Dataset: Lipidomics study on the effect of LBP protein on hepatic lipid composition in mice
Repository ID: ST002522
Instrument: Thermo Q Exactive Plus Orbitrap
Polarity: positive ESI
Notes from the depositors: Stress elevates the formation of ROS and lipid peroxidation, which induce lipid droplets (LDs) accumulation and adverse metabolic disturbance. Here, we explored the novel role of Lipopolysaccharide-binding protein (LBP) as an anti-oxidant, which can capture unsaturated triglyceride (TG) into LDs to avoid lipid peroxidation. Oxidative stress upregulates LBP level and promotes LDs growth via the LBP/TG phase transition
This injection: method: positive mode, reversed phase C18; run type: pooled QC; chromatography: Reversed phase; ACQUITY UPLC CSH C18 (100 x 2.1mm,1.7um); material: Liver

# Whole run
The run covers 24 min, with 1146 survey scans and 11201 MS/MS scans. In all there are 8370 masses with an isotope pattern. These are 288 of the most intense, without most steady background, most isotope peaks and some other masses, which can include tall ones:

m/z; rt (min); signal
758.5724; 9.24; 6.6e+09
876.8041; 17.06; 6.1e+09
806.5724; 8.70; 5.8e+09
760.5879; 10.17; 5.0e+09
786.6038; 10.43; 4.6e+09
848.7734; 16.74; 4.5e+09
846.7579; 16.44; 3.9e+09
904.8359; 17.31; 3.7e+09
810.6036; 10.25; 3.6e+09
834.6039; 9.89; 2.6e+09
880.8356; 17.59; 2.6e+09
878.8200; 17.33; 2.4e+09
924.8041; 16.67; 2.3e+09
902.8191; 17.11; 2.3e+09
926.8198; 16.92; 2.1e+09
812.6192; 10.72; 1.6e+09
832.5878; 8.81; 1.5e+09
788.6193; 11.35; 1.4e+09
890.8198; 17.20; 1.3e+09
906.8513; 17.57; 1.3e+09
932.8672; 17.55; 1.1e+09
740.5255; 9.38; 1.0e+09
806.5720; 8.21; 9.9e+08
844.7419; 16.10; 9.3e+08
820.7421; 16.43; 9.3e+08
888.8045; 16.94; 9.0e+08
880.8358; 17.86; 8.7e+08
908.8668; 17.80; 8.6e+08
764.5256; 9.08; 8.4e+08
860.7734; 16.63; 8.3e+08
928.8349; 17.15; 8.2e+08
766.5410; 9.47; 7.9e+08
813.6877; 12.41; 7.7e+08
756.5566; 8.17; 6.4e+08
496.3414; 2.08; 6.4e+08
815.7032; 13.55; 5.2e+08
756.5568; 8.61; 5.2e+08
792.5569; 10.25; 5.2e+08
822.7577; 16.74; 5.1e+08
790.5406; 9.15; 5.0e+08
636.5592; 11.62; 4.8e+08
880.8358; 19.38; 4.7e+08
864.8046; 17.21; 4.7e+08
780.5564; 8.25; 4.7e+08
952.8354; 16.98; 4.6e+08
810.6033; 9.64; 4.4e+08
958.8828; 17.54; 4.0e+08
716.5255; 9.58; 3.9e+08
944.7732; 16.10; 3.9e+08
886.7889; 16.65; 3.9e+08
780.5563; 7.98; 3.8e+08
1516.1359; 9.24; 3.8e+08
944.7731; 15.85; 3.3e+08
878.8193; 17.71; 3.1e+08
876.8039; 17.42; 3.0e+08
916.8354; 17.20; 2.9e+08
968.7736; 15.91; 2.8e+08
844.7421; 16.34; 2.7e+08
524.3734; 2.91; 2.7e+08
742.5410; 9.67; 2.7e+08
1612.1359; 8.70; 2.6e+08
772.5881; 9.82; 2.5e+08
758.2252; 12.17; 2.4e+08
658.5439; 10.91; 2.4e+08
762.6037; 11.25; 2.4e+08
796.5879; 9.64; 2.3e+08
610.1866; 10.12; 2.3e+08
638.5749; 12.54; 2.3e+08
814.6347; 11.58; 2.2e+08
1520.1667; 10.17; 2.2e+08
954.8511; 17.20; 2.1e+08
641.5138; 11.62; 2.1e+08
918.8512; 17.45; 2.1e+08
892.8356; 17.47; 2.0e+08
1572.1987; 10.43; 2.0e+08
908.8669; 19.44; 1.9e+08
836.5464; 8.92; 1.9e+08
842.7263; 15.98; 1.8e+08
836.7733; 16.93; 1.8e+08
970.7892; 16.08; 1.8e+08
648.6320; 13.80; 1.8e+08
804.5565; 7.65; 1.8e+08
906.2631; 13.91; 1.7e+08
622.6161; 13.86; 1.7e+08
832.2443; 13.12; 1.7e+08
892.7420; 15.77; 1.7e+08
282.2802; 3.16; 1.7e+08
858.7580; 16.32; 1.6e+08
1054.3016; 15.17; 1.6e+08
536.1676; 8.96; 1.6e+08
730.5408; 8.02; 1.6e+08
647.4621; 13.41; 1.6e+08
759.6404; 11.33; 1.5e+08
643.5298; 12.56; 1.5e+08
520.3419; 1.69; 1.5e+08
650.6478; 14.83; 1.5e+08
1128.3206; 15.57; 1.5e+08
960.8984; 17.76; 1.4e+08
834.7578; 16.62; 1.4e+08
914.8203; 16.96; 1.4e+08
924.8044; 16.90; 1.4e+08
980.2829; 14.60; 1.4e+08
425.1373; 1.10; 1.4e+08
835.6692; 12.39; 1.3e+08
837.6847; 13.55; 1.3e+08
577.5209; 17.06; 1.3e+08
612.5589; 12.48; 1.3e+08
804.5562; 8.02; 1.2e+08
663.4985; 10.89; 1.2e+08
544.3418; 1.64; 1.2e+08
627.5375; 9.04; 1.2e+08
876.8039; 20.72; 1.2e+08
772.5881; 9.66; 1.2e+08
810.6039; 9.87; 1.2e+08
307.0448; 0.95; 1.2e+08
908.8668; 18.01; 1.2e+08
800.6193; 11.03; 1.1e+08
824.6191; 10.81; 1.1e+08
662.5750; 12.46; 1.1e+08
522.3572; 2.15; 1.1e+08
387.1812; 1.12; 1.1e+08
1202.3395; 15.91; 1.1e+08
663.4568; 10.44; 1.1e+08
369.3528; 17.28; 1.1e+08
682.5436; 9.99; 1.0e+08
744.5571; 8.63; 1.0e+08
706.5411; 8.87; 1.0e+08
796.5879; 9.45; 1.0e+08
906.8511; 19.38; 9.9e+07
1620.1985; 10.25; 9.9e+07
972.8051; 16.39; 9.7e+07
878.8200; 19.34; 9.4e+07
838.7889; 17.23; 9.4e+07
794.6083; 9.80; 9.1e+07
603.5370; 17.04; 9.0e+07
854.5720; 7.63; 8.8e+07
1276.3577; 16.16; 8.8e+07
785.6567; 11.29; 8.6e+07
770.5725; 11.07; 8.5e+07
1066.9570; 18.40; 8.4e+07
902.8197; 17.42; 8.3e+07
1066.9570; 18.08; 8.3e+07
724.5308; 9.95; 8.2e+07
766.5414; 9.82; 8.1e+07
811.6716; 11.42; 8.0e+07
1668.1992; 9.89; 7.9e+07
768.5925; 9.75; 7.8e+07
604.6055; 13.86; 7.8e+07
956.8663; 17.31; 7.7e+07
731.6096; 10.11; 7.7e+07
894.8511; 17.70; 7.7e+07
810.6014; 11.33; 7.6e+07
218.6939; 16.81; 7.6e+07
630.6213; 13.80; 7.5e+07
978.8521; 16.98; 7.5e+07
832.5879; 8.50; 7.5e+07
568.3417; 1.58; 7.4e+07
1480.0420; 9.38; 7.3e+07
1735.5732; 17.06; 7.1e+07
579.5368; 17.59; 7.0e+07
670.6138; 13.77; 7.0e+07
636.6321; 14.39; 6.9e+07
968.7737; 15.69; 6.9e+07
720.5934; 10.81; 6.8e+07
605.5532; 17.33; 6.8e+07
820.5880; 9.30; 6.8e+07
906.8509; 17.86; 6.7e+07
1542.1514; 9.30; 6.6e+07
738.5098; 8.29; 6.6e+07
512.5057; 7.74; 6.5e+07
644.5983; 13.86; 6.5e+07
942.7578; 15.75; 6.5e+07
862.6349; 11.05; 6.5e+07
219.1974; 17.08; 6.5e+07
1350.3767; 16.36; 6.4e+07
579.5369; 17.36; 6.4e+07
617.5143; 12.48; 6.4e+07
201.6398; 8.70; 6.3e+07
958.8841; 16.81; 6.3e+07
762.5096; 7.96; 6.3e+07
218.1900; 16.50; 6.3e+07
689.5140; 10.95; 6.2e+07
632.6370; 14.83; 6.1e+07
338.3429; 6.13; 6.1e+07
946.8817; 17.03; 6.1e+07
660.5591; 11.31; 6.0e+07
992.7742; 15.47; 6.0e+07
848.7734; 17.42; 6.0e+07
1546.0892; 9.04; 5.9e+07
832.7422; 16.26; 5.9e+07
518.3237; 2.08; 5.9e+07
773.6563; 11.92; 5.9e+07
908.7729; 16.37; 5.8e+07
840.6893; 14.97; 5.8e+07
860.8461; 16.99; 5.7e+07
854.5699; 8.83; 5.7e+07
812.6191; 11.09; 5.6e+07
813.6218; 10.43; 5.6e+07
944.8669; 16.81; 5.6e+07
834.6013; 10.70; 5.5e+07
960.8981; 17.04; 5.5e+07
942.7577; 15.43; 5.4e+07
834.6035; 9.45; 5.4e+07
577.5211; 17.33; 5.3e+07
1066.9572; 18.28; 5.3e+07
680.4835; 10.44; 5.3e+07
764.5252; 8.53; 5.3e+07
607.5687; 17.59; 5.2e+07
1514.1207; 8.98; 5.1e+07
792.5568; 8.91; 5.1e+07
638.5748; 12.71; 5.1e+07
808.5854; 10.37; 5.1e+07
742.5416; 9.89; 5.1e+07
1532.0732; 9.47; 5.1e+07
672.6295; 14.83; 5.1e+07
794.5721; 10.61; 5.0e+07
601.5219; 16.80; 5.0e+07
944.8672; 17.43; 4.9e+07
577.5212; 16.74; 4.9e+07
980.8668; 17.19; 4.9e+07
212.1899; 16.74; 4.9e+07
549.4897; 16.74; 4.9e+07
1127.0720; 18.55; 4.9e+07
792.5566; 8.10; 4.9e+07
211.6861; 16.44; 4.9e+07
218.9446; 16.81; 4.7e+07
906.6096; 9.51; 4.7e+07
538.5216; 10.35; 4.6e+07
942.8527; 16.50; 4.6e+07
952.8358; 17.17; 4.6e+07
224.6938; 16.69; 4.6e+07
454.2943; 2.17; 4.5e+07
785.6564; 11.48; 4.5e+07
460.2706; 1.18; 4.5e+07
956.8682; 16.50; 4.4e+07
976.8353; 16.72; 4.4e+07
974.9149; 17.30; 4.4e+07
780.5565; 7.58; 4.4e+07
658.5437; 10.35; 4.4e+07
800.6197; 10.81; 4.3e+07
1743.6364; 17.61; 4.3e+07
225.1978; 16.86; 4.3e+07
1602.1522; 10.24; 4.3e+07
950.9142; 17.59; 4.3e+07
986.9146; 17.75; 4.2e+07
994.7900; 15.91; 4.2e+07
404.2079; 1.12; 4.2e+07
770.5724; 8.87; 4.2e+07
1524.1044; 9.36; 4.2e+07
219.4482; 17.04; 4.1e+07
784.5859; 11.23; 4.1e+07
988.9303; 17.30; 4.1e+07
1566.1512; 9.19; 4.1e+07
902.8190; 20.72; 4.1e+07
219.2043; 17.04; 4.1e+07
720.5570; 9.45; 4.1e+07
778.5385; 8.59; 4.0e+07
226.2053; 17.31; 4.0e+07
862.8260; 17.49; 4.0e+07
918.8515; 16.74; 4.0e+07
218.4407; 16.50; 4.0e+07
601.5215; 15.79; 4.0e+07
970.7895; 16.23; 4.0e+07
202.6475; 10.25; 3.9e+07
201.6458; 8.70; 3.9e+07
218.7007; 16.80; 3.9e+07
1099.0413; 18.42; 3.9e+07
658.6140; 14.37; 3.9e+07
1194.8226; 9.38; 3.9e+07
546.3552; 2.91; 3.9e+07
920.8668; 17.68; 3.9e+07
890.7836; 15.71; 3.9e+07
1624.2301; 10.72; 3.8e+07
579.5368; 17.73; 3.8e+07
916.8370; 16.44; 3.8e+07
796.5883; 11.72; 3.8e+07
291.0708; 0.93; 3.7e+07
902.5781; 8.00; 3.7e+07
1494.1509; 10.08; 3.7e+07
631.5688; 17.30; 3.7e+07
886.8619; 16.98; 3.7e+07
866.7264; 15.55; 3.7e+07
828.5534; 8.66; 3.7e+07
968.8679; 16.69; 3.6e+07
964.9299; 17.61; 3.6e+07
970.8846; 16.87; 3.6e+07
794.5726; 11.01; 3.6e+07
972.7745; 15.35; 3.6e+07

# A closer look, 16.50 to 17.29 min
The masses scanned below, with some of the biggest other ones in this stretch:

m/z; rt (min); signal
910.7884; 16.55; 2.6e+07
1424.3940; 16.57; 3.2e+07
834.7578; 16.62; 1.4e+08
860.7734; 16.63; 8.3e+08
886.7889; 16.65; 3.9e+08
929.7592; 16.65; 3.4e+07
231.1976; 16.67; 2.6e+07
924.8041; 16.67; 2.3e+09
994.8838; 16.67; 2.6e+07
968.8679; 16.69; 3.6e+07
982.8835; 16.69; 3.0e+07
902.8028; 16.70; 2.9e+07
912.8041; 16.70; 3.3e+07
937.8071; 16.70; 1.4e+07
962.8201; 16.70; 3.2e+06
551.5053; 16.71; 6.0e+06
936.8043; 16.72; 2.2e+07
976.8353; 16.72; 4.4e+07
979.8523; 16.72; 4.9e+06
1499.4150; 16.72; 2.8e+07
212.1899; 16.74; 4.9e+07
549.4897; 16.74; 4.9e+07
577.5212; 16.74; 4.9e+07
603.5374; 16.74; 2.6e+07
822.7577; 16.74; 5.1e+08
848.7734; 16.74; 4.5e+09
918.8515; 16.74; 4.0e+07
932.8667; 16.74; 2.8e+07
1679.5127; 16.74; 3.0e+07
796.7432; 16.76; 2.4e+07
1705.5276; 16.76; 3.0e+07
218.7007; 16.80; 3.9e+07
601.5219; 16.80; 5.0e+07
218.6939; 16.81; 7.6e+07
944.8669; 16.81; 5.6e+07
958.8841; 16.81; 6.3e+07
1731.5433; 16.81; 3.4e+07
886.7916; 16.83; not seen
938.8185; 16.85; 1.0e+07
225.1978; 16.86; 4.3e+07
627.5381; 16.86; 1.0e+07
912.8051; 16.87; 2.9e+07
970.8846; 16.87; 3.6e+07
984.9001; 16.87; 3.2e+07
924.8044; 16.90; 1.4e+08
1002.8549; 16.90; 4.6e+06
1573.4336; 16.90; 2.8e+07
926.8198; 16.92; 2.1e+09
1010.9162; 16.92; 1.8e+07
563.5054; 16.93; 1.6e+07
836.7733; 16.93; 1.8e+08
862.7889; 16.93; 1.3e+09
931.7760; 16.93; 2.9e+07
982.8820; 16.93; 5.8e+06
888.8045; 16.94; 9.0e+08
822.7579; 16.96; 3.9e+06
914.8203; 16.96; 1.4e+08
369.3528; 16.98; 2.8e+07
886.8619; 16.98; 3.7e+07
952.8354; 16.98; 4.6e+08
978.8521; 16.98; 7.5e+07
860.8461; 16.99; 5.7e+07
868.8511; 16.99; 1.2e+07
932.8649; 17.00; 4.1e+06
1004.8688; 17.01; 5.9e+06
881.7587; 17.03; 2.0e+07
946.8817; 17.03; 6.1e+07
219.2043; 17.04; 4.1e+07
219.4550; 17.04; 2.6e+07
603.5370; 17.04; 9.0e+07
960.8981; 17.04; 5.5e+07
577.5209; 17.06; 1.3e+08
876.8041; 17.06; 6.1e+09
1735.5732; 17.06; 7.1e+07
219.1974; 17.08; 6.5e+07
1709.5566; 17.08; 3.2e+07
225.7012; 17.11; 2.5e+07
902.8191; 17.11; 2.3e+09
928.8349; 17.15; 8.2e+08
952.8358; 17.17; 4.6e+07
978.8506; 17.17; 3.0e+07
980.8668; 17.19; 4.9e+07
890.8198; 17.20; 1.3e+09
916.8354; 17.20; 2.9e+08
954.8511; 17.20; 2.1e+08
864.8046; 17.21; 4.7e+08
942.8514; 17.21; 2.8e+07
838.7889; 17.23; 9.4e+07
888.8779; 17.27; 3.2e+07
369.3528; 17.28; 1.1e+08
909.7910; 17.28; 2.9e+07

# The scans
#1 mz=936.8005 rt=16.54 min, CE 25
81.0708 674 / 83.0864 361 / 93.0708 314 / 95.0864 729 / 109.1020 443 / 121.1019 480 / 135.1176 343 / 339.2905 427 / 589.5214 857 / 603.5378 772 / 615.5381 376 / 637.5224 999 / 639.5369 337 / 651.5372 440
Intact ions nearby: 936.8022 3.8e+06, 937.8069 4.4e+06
[M+NH4]+ of TG 57:7, C60H102O6 (rule-based lipid annotation). Sum composition; the individual chains are not resolved.
Peak formulas, by exact mass: 81.0708: C6H9+ | 83.0864: C6H11+ | 93.0708: C7H9+ | 95.0864: C7H11+ | 109.1020: C8H13+ | 121.1019: C9H13+ | 135.1176: C10H15+ | 589.5214: C38H69O4+ | 603.5378: C39H71O4+ | 615.5381: C40H71O4+ | 637.5224: C42H69O4+ | 651.5372: C43H71O4+

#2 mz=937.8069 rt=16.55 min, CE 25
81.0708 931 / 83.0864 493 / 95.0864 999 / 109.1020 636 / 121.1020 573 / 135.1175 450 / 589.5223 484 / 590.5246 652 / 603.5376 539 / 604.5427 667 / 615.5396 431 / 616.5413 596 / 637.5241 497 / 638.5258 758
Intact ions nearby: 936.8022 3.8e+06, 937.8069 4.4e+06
Best ion formula, uncertain: C60H106NO6+.

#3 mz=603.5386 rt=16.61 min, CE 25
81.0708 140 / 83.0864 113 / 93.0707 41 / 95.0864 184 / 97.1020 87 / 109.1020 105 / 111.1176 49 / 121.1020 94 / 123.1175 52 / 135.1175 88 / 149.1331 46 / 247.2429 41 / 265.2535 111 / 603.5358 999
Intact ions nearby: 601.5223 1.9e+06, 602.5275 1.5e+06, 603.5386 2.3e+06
Elutes with scan 1, which has this ion among its fragments, so it may be a piece formed before the scan. From this scan alone: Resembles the [M+H-H2O]+ spectrum of DG 34:1 (m/z 577.5190); the precursor differs by +C2H2. That gives C39H71O4+. Reads as C2H2 more (two carbons and a double bond). The link is tentative.
Peak formulas, by exact mass: 81.0708: C6H9+ | 83.0864: C6H11+ | 93.0707: C7H9+ | 95.0864: C7H11+ | 97.1020: C7H13+ | 109.1020: C8H13+ | 111.1176: C8H15+ | 121.1020: C9H13+ | 123.1175: C9H15+ | 135.1175: C10H15+ | 149.1331: C11H17+ | 247.2429: C18H31+ | 603.5358: C39H71O4+ precursor

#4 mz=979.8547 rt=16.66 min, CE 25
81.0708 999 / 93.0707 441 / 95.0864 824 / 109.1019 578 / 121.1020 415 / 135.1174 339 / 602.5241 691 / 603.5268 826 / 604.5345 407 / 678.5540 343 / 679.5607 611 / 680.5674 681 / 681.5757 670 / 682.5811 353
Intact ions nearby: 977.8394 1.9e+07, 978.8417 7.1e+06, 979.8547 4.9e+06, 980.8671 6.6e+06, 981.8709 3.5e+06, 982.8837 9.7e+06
The ion is C63H112NO6+. What was isolated is the M+1 isotope of that ion. Confidence 0.98.

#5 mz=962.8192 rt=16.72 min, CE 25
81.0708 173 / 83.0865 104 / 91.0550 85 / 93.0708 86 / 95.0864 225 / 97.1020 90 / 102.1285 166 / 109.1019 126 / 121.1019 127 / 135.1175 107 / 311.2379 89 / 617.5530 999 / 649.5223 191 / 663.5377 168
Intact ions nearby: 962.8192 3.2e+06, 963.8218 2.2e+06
Likely formula C62H104O6 ([M+NH4]+, ion C62H108NO6+). Confidence 0.97. Likely class: Glycerolipids.
Peak formulas, by exact mass: 81.0708: C6H9+ | 83.0865: C6H11+ | 91.0550: C7H7+ | 93.0708: C7H9+ | 95.0864: C7H11+ | 97.1020: C7H13+ | 109.1019: C8H13+ | 121.1019: C9H13+ | 135.1175: C10H15+ | 617.5530: C40H73O4+ | 649.5223: C43H69O4+ | 663.5377: C44H71O4+

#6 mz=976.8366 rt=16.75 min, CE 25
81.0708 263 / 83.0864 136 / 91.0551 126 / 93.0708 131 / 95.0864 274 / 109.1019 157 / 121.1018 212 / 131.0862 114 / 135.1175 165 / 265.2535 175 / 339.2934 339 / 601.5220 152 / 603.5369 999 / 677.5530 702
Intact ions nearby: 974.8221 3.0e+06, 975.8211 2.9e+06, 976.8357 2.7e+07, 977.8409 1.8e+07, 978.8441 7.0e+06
triacylglycerol; TG 60:8; C63H106O6; [M+NH4]+.
Peak formulas, by exact mass: 81.0708: C6H9+ | 83.0864: C6H11+ | 91.0551: C7H7+ | 93.0708: C7H9+ | 95.0864: C7H11+ | 109.1019: C8H13+ | 121.1018: C9H13+ | 131.0862: C10H11+ | 135.1175: C10H15+ | 339.2934: C21H39O3+ | 601.5220: C39H69O4+ | 603.5369: C39H71O4+ | 677.5530: C45H73O4+

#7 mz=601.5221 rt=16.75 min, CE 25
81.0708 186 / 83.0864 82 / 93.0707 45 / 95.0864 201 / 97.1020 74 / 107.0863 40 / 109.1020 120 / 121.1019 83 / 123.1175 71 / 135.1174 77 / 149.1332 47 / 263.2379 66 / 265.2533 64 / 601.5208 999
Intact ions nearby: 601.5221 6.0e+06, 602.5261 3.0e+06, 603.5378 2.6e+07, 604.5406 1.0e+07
Likely formula C39H70O5 ([M+H-H2O]+, ion C39H69O4+). Confidence 0.95.
Peak formulas, by exact mass: 81.0708: C6H9+ | 83.0864: C6H11+ | 93.0707: C7H9+ | 95.0864: C7H11+ | 97.1020: C7H13+ | 107.0863: C8H11+ | 109.1020: C8H13+ | 121.1019: C9H13+ | 123.1175: C9H15+ | 135.1174: C10H15+ | 149.1332: C11H17+ | 263.2379: C18H31O+ | 601.5208: C39H69O4+ precursor

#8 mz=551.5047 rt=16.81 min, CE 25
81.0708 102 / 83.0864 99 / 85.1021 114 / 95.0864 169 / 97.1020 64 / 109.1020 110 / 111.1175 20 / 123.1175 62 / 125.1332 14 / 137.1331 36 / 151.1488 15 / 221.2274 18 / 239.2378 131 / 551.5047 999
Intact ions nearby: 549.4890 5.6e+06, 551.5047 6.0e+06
The ion is C35H67O4+. Confidence 1.00.
Peak formulas, by exact mass: 81.0708: C6H9+ | 83.0864: C6H11+ | 85.1021: C6H13+ | 95.0864: C7H11+ | 97.1020: C7H13+ | 109.1020: C8H13+ | 111.1175: C8H15+ | 123.1175: C9H15+ | 125.1332: C9H17+ | 137.1331: C10H17+ | 151.1488: C11H19+ | 221.2274: C16H29+ | 239.2378: C16H31O+ | 551.5047: C35H67O4+ precursor

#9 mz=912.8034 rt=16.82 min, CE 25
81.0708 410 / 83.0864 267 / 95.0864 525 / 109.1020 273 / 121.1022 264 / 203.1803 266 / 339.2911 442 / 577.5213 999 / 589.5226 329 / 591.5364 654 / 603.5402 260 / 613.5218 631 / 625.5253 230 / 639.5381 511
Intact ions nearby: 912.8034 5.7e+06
Level 3: TG 55:5 | C58H102O6 | [M+NH4]+.
Peak formulas, by exact mass: 81.0708: C6H9+ | 83.0864: C6H11+ | 95.0864: C7H11+ | 109.1020: C8H13+ | 121.1022: C9H13+ | 203.1803: C15H23+ | 339.2911: C21H39O3+ | 577.5213: C37H69O4+ | 589.5226: C38H69O4+ | 603.5402: C39H71O4+ | 613.5218: C40H69O4+ | 625.5253: C41H69O4+ | 639.5381: C42H71O4+

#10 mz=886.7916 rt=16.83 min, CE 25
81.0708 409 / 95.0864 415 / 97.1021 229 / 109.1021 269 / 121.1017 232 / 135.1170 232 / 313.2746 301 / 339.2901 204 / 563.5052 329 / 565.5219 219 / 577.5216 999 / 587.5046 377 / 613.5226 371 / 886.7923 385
[M+NH4]+ of TG 53:4, C56H100O6 (rule-based lipid annotation).
Peak formulas, by exact mass: 81.0708: C6H9+ | 95.0864: C7H11+ | 97.1021: C7H13+ | 109.1021: C8H13+ | 121.1017: C9H13+ | 135.1170: C10H15+ | 565.5219: C36H69O4+ | 577.5216: C37H69O4+ | 613.5226: C40H69O4+ | 886.7923: C56H104NO6+ precursor

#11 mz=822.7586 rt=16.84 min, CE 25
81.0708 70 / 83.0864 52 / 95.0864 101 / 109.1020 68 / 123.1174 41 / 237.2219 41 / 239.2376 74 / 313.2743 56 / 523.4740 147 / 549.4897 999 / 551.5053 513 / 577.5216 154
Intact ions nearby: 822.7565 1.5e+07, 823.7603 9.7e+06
[M+NH4]+ of TG 48:1, C51H96O6 (rule-based lipid annotation).
Peak formulas, by exact mass: 81.0708: C6H9+ | 83.0864: C6H11+ | 95.0864: C7H11+ | 109.1020: C8H13+ | 123.1174: C9H15+ | 523.4740: C33H63O4+ | 549.4897: C35H65O4+ | 577.5216: C37H69O4+

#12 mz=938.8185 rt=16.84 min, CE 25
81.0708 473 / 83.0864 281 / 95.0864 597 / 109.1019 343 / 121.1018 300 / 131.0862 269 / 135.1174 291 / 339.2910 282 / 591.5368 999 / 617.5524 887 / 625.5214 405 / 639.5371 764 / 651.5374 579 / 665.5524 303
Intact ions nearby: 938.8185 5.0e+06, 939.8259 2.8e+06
[M+NH4]+ of TG 57:6, C60H104O6 (rule-based lipid annotation).
Peak formulas, by exact mass: 81.0708: C6H9+ | 83.0864: C6H11+ | 95.0864: C7H11+ | 109.1019: C8H13+ | 121.1018: C9H13+ | 131.0862: C10H11+ | 135.1174: C10H15+ | 339.2910: C21H39O3+ | 591.5368: C38H71O4+ | 625.5214: C41H69O4+ | 639.5371: C42H71O4+ | 651.5374: C43H71O4+

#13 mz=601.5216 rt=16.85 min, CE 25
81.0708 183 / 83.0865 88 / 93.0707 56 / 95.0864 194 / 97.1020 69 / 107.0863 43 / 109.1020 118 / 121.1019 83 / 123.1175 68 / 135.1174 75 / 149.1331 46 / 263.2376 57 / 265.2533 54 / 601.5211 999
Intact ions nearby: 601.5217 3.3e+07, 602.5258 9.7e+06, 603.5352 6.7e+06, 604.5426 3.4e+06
Likely formula C39H70O5 ([M+H-H2O]+, ion C39H69O4+). Confidence 0.95.
Peak formulas, by exact mass: 81.0708: C6H9+ | 83.0865: C6H11+ | 93.0707: C7H9+ | 95.0864: C7H11+ | 97.1020: C7H13+ | 107.0863: C8H11+ | 109.1020: C8H13+ | 121.1019: C9H13+ | 123.1175: C9H15+ | 135.1174: C10H15+ | 149.1331: C11H17+ | 601.5211: C39H69O4+ precursor

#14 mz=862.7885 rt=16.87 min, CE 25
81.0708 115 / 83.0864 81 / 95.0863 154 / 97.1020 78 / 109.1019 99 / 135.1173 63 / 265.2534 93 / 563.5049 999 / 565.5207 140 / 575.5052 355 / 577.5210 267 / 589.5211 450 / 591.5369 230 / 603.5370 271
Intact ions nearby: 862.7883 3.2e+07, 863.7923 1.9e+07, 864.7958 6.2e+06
Lipid: TG 51:2 (C54H100O6, [M+NH4]+).
Peak formulas, by exact mass: 81.0708: C6H9+ | 83.0864: C6H11+ | 95.0863: C7H11+ | 97.1020: C7H13+ | 109.1019: C8H13+ | 135.1173: C10H15+ | 591.5369: C38H71O4+ | 603.5370: C39H71O4+

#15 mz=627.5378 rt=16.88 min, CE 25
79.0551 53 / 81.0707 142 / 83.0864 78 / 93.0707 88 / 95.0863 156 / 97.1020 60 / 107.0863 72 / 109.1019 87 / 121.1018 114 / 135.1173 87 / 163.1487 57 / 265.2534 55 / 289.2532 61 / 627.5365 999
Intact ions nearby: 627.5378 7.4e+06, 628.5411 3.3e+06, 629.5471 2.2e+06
Likely formula C41H72O5 ([M+H-H2O]+, ion C41H71O4+). Confidence 0.97.
Peak formulas, by exact mass: 79.0551: C6H7+ | 81.0707: C6H9+ | 83.0864: C6H11+ | 93.0707: C7H9+ | 95.0863: C7H11+ | 97.1020: C7H13+ | 107.0863: C8H11+ | 109.1019: C8H13+ | 121.1018: C9H13+ | 135.1173: C10H15+ | 163.1487: C12H19+ | 627.5365: C41H71O4+ precursor

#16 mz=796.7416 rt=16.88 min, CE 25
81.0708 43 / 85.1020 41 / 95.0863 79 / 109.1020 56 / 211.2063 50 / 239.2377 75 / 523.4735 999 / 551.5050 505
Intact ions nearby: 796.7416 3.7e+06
[M+NH4]+ of TG 46:0, C49H94O6 (rule-based lipid annotation).
Peak formulas, by exact mass: 81.0708: C6H9+ | 85.1020: C6H13+ | 95.0863: C7H11+ | 109.1020: C8H13+

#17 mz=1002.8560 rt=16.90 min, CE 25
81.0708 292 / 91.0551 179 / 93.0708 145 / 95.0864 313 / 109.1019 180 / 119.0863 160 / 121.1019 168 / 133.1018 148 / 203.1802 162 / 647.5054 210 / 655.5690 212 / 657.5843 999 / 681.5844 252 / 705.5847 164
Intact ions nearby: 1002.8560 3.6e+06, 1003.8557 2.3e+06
Level 3: TG 62:9 | C65H108O6 | [M+NH4]+.
Peak formulas, by exact mass: 81.0708: C6H9+ | 91.0551: C7H7+ | 93.0708: C7H9+ | 95.0864: C7H11+ | 109.1019: C8H13+ | 119.0863: C9H11+ | 121.1019: C9H13+ | 133.1018: C10H13+ | 203.1802: C15H23+ | 655.5690: C43H75O4+ | 657.5843: C43H77O4+ | 681.5844: C45H77O4+ | 705.5847: C47H77O4+

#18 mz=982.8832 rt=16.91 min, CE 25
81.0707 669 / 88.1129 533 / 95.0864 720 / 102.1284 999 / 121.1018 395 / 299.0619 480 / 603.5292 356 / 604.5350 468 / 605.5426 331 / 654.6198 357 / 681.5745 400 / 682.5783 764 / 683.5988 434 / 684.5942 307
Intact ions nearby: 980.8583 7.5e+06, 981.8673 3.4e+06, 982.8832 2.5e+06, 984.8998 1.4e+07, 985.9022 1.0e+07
The ion is C63H116NO6+. Confidence 0.92. Likely class: Glycerolipids.
Peak formulas, by exact mass: 81.0707: C6H9+ | 95.0864: C7H11+ | 121.1018: C9H13+ | 603.5292: C38H69NO4+• | 604.5350: C38H70NO4+ | 605.5426: C38H71NO4+• | 681.5745: C44H75NO4+•

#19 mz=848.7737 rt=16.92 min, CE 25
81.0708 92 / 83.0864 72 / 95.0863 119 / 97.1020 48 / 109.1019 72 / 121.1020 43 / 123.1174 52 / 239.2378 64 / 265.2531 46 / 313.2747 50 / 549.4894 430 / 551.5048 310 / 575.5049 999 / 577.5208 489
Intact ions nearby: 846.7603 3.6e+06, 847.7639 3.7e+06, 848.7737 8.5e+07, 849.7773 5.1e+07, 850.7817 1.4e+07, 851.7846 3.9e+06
Level 3: TG 50:2 | C53H98O6 | [M+NH4]+. Sum composition; the individual chains are not resolved.
Peak formulas, by exact mass: 81.0708: C6H9+ | 83.0864: C6H11+ | 95.0863: C7H11+ | 97.1020: C7H13+ | 109.1019: C8H13+ | 121.1020: C9H13+ | 123.1174: C9H15+

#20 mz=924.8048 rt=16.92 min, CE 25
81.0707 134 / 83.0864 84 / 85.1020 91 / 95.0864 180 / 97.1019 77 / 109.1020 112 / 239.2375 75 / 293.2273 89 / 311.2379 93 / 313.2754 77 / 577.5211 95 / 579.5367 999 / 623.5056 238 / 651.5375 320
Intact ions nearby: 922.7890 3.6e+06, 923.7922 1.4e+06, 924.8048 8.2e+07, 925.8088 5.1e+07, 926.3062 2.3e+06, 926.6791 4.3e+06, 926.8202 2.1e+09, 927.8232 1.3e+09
[M+NH4]+ of TG 56:6, C59H102O6 (rule-based lipid annotation).
Peak formulas, by exact mass: 81.0707: C6H9+ | 83.0864: C6H11+ | 85.1020: C6H13+ | 95.0864: C7H11+ | 97.1019: C7H13+ | 109.1020: C8H13+ | 313.2754: C19H37O3+ | 577.5211: C37H69O4+ | 579.5367: C37H71O4+ | 623.5056: C41H67O4+ | 651.5375: C43H71O4+

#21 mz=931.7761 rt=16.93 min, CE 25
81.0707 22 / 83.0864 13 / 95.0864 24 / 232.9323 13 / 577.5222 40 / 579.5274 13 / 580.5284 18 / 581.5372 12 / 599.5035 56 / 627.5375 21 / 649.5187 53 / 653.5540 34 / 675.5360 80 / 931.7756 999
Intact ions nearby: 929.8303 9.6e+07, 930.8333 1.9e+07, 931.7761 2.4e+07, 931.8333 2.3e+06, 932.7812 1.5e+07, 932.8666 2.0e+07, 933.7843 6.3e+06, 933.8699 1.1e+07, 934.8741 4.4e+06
Likely formula C59H104O6 ([M+Na]+, ion C59H104NaO6+). Confidence 0.92.
Peak formulas, by exact mass: 81.0707: C6H9+ | 83.0864: C6H11+ | 95.0864: C7H11+ | 580.5284: C40H68O2+• | 599.5035: C37H68NaO4+ | 675.5360: C43H72NaO4+ | 931.7756: C59H104NaO6+ precursor

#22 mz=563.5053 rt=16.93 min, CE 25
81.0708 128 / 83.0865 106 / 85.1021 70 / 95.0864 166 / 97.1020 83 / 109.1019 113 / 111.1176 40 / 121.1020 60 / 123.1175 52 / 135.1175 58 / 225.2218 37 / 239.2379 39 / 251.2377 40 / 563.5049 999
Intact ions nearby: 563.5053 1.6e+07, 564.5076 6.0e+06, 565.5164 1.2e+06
Likely formula C36H68O5 ([M+H-H2O]+, ion C36H67O4+). Confidence 0.94. Likely class: Glycerolipids.
Peak formulas, by exact mass: 81.0708: C6H9+ | 83.0865: C6H11+ | 85.1021: C6H13+ | 95.0864: C7H11+ | 97.1020: C7H13+ | 109.1019: C8H13+ | 111.1176: C8H15+ | 121.1020: C9H13+ | 123.1175: C9H15+ | 135.1175: C10H15+ | 239.2379: C16H31O+ | 563.5049: C36H67O4+ precursor

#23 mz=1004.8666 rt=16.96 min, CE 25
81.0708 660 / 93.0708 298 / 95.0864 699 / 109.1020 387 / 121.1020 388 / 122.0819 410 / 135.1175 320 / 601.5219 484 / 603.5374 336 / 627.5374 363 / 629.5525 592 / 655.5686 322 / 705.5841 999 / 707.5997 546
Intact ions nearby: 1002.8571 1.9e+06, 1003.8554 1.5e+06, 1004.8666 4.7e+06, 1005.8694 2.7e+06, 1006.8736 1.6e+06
The ion is C65H114NO6+. Confidence 0.97.
Peak formulas, by exact mass: 81.0708: C6H9+ | 93.0708: C7H9+ | 95.0864: C7H11+ | 109.1020: C8H13+ | 121.1020: C9H13+ | 135.1175: C10H15+ | 601.5219: C39H69O4+ | 603.5374: C39H71O4+ | 627.5374: C41H71O4+ | 655.5686: C43H75O4+

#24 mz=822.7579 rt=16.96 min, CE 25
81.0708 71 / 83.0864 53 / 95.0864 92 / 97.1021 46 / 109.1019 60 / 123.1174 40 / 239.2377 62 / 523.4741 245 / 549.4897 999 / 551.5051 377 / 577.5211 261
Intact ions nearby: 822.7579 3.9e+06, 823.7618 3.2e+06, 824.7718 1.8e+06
Lipid: TG 48:1 (C51H96O6, [M+NH4]+).
Peak formulas, by exact mass: 81.0708: C6H9+ | 83.0864: C6H11+ | 95.0864: C7H11+ | 97.1021: C7H13+ | 109.1019: C8H13+ | 123.1174: C9H15+ | 523.4741: C33H63O4+ | 549.4897: C35H65O4+

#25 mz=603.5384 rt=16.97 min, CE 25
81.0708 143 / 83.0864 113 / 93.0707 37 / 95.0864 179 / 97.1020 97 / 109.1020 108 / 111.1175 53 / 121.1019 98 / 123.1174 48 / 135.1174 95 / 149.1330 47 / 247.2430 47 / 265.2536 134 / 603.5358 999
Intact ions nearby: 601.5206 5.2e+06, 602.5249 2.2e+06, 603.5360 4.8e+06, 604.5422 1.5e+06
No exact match. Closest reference: DG 34:1 ([M+H-H2O]+ 577.5190), shifted by +26.0157 (+C2H2). Ion formula C39H71O4+. Most simply C2H2 more (two carbons and a double bond), position undetermined. Treat the relationship as a lead only.
Peak formulas, by exact mass: 81.0708: C6H9+ | 83.0864: C6H11+ | 93.0707: C7H9+ | 95.0864: C7H11+ | 97.1020: C7H13+ | 109.1020: C8H13+ | 111.1175: C8H15+ | 121.1019: C9H13+ | 123.1174: C9H15+ | 135.1174: C10H15+ | 149.1330: C11H17+ | 247.2430: C18H31+ | 265.2536: C18H33O+ | 603.5358: C39H71O4+ precursor

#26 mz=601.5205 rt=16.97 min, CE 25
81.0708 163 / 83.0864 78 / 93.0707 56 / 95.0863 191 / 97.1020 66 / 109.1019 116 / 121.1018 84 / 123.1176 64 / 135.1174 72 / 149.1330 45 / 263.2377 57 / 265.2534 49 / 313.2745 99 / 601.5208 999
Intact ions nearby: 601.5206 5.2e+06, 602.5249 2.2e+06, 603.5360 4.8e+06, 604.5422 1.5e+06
Likely formula C39H70O5 ([M+H-H2O]+, ion C39H69O4+). Confidence 0.94.
Peak formulas, by exact mass: 81.0708: C6H9+ | 83.0864: C6H11+ | 93.0707: C7H9+ | 95.0863: C7H11+ | 97.1020: C7H13+ | 109.1019: C8H13+ | 121.1018: C9H13+ | 123.1176: C9H15+ | 135.1174: C10H15+ | 149.1330: C11H17+ | 601.5208: C39H69O4+ precursor

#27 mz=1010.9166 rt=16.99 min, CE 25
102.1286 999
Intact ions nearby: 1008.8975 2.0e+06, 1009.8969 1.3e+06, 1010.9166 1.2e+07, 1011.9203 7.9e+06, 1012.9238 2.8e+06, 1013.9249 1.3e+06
Best ion formula, uncertain: C65H120NO6+. This scan alone may not settle the call. Confidence 0.70.

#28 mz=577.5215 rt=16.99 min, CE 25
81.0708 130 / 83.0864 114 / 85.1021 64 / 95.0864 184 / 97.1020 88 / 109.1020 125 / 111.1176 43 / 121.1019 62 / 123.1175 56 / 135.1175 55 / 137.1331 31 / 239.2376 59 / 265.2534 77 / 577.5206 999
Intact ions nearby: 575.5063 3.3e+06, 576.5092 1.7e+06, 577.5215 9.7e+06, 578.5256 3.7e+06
The ion is C37H69O4+. Confidence 1.00.
Peak formulas, by exact mass: 81.0708: C6H9+ | 83.0864: C6H11+ | 85.1021: C6H13+ | 95.0864: C7H11+ | 97.1020: C7H13+ | 109.1020: C8H13+ | 111.1176: C8H15+ | 121.1019: C9H13+ | 123.1175: C9H15+ | 135.1175: C10H15+ | 137.1331: C10H17+ | 577.5206: C37H69O4+ precursor

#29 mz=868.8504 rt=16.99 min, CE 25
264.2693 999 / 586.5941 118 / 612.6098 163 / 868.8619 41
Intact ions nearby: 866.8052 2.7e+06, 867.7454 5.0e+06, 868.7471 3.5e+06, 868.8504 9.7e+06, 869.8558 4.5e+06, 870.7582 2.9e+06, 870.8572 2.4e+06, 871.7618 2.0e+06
Best ion formula, uncertain: C58H110NO3+. Another ion of the same compound would help confirm this.

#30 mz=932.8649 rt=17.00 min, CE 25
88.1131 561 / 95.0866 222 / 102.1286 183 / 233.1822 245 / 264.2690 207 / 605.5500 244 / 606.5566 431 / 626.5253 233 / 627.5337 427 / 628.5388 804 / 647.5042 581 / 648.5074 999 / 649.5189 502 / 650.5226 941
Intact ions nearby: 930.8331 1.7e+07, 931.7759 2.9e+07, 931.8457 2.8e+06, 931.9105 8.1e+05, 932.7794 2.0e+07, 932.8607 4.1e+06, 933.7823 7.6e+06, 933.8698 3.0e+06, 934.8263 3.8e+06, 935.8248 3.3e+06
The ion is C59H114NO6+. This scan alone may not settle the call. The spectrum may be mixed.

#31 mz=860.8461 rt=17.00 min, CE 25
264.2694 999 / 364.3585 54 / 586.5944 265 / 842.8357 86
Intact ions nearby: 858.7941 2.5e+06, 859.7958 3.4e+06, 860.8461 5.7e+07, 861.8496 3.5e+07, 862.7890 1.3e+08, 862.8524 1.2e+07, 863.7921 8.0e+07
Likely formula C56H109NO4 ([M+H]+, ion C56H110NO4+).

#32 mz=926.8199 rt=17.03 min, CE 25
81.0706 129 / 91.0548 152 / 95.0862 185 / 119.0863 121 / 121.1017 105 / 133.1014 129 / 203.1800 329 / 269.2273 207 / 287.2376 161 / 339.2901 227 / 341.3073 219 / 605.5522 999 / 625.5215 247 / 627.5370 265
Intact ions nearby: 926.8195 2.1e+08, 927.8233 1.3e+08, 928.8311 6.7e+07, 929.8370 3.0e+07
Comes out with scan 21, and together they fit one molecule, C59H104O6, as [M+Na]+ there and [M+NH4]+ here. Level 3: TG 56:5 | C59H104O6 | [M+NH4]+.
Peak formulas, by exact mass: 81.0706: C6H9+ | 91.0548: C7H7+ | 95.0862: C7H11+ | 119.0863: C9H11+ | 121.1017: C9H13+ | 133.1014: C10H13+ | 341.3073: C21H41O3+ | 625.5215: C41H69O4+ | 627.5370: C41H71O4+

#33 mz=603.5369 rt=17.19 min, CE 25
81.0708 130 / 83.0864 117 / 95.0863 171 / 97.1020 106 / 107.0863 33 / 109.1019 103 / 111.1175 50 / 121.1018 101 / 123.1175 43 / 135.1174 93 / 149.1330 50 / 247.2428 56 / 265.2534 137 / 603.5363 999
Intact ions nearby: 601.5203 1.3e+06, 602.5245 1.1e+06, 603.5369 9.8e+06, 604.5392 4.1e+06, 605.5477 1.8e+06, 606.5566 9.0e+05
Likely formula C39H72O5 ([M+H-H2O]+, ion C39H71O4+). Confidence 0.94.
Peak formulas, by exact mass: 81.0708: C6H9+ | 83.0864: C6H11+ | 95.0863: C7H11+ | 97.1020: C7H13+ | 107.0863: C8H11+ | 109.1019: C8H13+ | 111.1175: C8H15+ | 121.1018: C9H13+ | 123.1175: C9H15+ | 135.1174: C10H15+ | 149.1330: C11H17+ | 603.5363: C39H71O4+ precursor

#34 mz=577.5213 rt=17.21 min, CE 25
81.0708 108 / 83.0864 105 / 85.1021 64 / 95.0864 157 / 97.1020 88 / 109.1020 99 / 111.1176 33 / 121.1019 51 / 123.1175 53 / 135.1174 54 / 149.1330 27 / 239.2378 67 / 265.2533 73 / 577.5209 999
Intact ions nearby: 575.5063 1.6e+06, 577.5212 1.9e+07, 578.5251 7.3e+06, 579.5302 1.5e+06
The ion is C37H69O4+. Confidence 1.00. Likely class: Glycerolipids.
Peak formulas, by exact mass: 81.0708: C6H9+ | 83.0864: C6H11+ | 85.1021: C6H13+ | 95.0864: C7H11+ | 97.1020: C7H13+ | 109.1020: C8H13+ | 111.1176: C8H15+ | 121.1019: C9H13+ | 123.1175: C9H15+ | 135.1174: C10H15+ | 149.1330: C11H17+ | 239.2378: C16H31O+ | 577.5209: C37H69O4+ precursor

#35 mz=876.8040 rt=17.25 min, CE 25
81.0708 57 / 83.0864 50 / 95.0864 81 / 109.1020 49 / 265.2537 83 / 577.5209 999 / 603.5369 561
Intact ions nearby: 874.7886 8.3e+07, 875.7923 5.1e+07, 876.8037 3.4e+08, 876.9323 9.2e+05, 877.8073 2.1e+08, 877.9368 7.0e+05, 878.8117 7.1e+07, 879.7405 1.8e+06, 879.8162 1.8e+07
Level 3: TG 52:2 | C55H102O6 | [M+NH4]+.
Peak formulas, by exact mass: 81.0708: C6H9+ | 83.0864: C6H11+ | 95.0864: C7H11+ | 109.1020: C8H13+ | 265.2537: C18H33O+ | 603.5369: C39H71O4+

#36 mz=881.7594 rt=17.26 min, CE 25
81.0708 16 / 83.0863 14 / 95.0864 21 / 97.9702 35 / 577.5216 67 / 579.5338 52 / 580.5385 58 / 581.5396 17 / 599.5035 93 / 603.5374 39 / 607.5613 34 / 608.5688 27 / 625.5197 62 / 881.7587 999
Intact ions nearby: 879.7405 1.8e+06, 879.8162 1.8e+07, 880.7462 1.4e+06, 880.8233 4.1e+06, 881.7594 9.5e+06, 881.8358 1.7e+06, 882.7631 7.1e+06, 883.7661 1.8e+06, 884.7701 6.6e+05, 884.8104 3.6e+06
Elutes with scan 35, and together they fit one molecule, C55H102O6, as [M+NH4]+ there and [M+Na]+ here. That would make the ion C55H102NaO6+.
Peak formulas, by exact mass: 81.0708: C6H9+ | 83.0863: C6H11+ | 95.0864: C7H11+ | 599.5035: C37H68NaO4+ | 625.5197: C39H70NaO4+ | 881.7587: C55H102NaO6+ precursor

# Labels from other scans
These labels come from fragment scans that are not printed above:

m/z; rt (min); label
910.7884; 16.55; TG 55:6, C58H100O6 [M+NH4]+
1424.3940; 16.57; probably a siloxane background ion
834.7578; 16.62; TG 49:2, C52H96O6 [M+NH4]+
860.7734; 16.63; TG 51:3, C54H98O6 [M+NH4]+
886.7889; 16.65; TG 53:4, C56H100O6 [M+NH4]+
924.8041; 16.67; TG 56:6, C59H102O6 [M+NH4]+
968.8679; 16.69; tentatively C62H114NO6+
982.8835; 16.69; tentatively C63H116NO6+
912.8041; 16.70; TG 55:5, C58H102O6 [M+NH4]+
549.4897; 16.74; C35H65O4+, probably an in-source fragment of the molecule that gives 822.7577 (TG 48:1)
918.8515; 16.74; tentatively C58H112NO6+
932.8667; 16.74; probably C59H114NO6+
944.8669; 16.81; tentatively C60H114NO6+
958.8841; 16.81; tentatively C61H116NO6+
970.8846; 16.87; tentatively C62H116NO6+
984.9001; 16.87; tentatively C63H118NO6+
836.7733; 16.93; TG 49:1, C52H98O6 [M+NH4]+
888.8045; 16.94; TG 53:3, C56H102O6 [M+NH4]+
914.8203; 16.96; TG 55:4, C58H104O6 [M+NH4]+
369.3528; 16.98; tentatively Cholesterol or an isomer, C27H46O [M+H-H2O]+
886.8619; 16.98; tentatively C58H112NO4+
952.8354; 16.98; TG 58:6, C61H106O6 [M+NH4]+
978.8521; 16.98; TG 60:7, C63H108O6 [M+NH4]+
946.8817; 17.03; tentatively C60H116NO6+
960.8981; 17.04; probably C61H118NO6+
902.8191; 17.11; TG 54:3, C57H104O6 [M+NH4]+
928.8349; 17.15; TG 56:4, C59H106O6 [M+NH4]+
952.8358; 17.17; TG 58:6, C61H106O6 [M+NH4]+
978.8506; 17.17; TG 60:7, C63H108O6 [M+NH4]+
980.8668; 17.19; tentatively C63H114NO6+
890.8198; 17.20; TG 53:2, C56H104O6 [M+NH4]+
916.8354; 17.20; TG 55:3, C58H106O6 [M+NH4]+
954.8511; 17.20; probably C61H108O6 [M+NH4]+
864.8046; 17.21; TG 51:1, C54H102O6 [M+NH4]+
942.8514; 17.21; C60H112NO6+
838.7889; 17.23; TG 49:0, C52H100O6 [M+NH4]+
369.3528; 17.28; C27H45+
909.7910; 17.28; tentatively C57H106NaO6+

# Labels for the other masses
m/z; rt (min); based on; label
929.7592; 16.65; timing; probably [M+Na]+ of the molecule that gives 924.8041 (TG 56:6)
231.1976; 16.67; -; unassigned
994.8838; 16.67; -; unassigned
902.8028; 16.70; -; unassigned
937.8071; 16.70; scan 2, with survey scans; probably an isotope peak of 936.8043
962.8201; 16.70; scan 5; probably C62H104O6 [M+NH4]+
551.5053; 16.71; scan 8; C35H67O4+
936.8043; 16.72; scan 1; TG 57:7, C60H102O6 [M+NH4]+
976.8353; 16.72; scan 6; TG 60:8, C63H106O6 [M+NH4]+
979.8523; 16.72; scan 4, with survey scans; probably an isotope peak of 976.8353
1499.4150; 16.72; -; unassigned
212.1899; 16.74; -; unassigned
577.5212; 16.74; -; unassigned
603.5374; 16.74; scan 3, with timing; C39H71O4+, probably an in-source fragment of the molecule that gives 976.8353 (TG 60:8)
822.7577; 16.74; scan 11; TG 48:1, C51H96O6 [M+NH4]+
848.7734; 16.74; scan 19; TG 50:2, C53H98O6 [M+NH4]+
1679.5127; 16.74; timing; probably [2M+NH4]+ of the molecule that gives 848.7734 (TG 50:2)
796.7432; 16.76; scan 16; TG 46:0, C49H94O6 [M+NH4]+
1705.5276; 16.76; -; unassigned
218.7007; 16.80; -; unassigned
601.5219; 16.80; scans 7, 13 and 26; probably C39H70O5 [M+H-H2O]+
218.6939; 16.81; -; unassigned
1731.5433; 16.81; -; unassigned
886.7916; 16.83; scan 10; TG 53:4, C56H100O6 [M+NH4]+ (not in the survey scan, so doubtful)
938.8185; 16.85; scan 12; TG 57:6, C60H104O6 [M+NH4]+
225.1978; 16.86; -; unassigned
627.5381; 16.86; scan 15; probably C41H72O5 [M+H-H2O]+
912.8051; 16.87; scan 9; TG 55:5, C58H102O6 [M+NH4]+
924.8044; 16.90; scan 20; TG 56:6, C59H102O6 [M+NH4]+
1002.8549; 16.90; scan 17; TG 62:9, C65H108O6 [M+NH4]+
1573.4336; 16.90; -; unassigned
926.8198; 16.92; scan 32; TG 56:5, C59H104O6 [M+NH4]+
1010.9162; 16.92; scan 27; tentatively C65H120NO6+
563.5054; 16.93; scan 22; probably C36H68O5 [M+H-H2O]+
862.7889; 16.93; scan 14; TG 51:2, C54H100O6 [M+NH4]+
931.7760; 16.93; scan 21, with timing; probably [M+Na]+ of the molecule that gives 926.8198 (TG 56:5)
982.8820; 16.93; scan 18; C63H116NO6+
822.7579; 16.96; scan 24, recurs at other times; TG 48:1, C51H96O6 [M+NH4]+ (perhaps background, or a peak's tail)
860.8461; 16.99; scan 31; probably C56H109NO4 [M+H]+
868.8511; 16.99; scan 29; tentatively C58H110NO3+
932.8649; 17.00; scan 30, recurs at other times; probably C59H114NO6+ (the spectrum may be mixed) (perhaps background, or a peak's tail)
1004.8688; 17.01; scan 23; C65H114NO6+
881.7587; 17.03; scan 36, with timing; probably [M+Na]+ of the molecule that gives 876.8041 (TG 52:2)
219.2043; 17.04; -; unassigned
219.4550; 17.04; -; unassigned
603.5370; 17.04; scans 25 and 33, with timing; C39H71O4+, probably an in-source fragment of the molecule that gives 876.8041 (TG 52:2)
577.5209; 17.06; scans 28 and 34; C37H69O4+
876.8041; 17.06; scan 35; TG 52:2, C55H102O6 [M+NH4]+
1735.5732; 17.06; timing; probably [2M+NH4]+ of the molecule that gives 876.8041 (TG 52:2)
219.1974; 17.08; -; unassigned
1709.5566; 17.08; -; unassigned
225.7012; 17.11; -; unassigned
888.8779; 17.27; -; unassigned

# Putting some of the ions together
- At 16.67 min, 2 masses probably come from one molecule, TG 56:6 (C59H102O6): 924.8041 [M+NH4]+ and 929.7592 [M+Na]+.
- At 16.72 min, 2 masses probably come from one molecule, TG 60:8 (C63H106O6): 976.8353 [M+NH4]+ and 603.5374 fragment.
- At 16.74 min, 2 masses probably come from one molecule, TG 50:2 (C53H98O6): 848.7734 [M+NH4]+ and 1679.5127 [2M+NH4]+.
- At 16.74 min, 2 masses probably come from one molecule, TG 48:1 (C51H96O6): 822.7577 [M+NH4]+ and 549.4897 fragment.
- At 16.92 min, 2 masses probably come from one molecule, TG 56:5 (C59H104O6): 926.8198 [M+NH4]+ and 931.7760 [M+Na]+.
- At 17.06 min, 4 masses probably come from one molecule, TG 52:2 (C55H102O6): 876.8041 [M+NH4]+, 881.7587 [M+Na]+, 1735.5732 [2M+NH4]+ and 603.5370 fragment.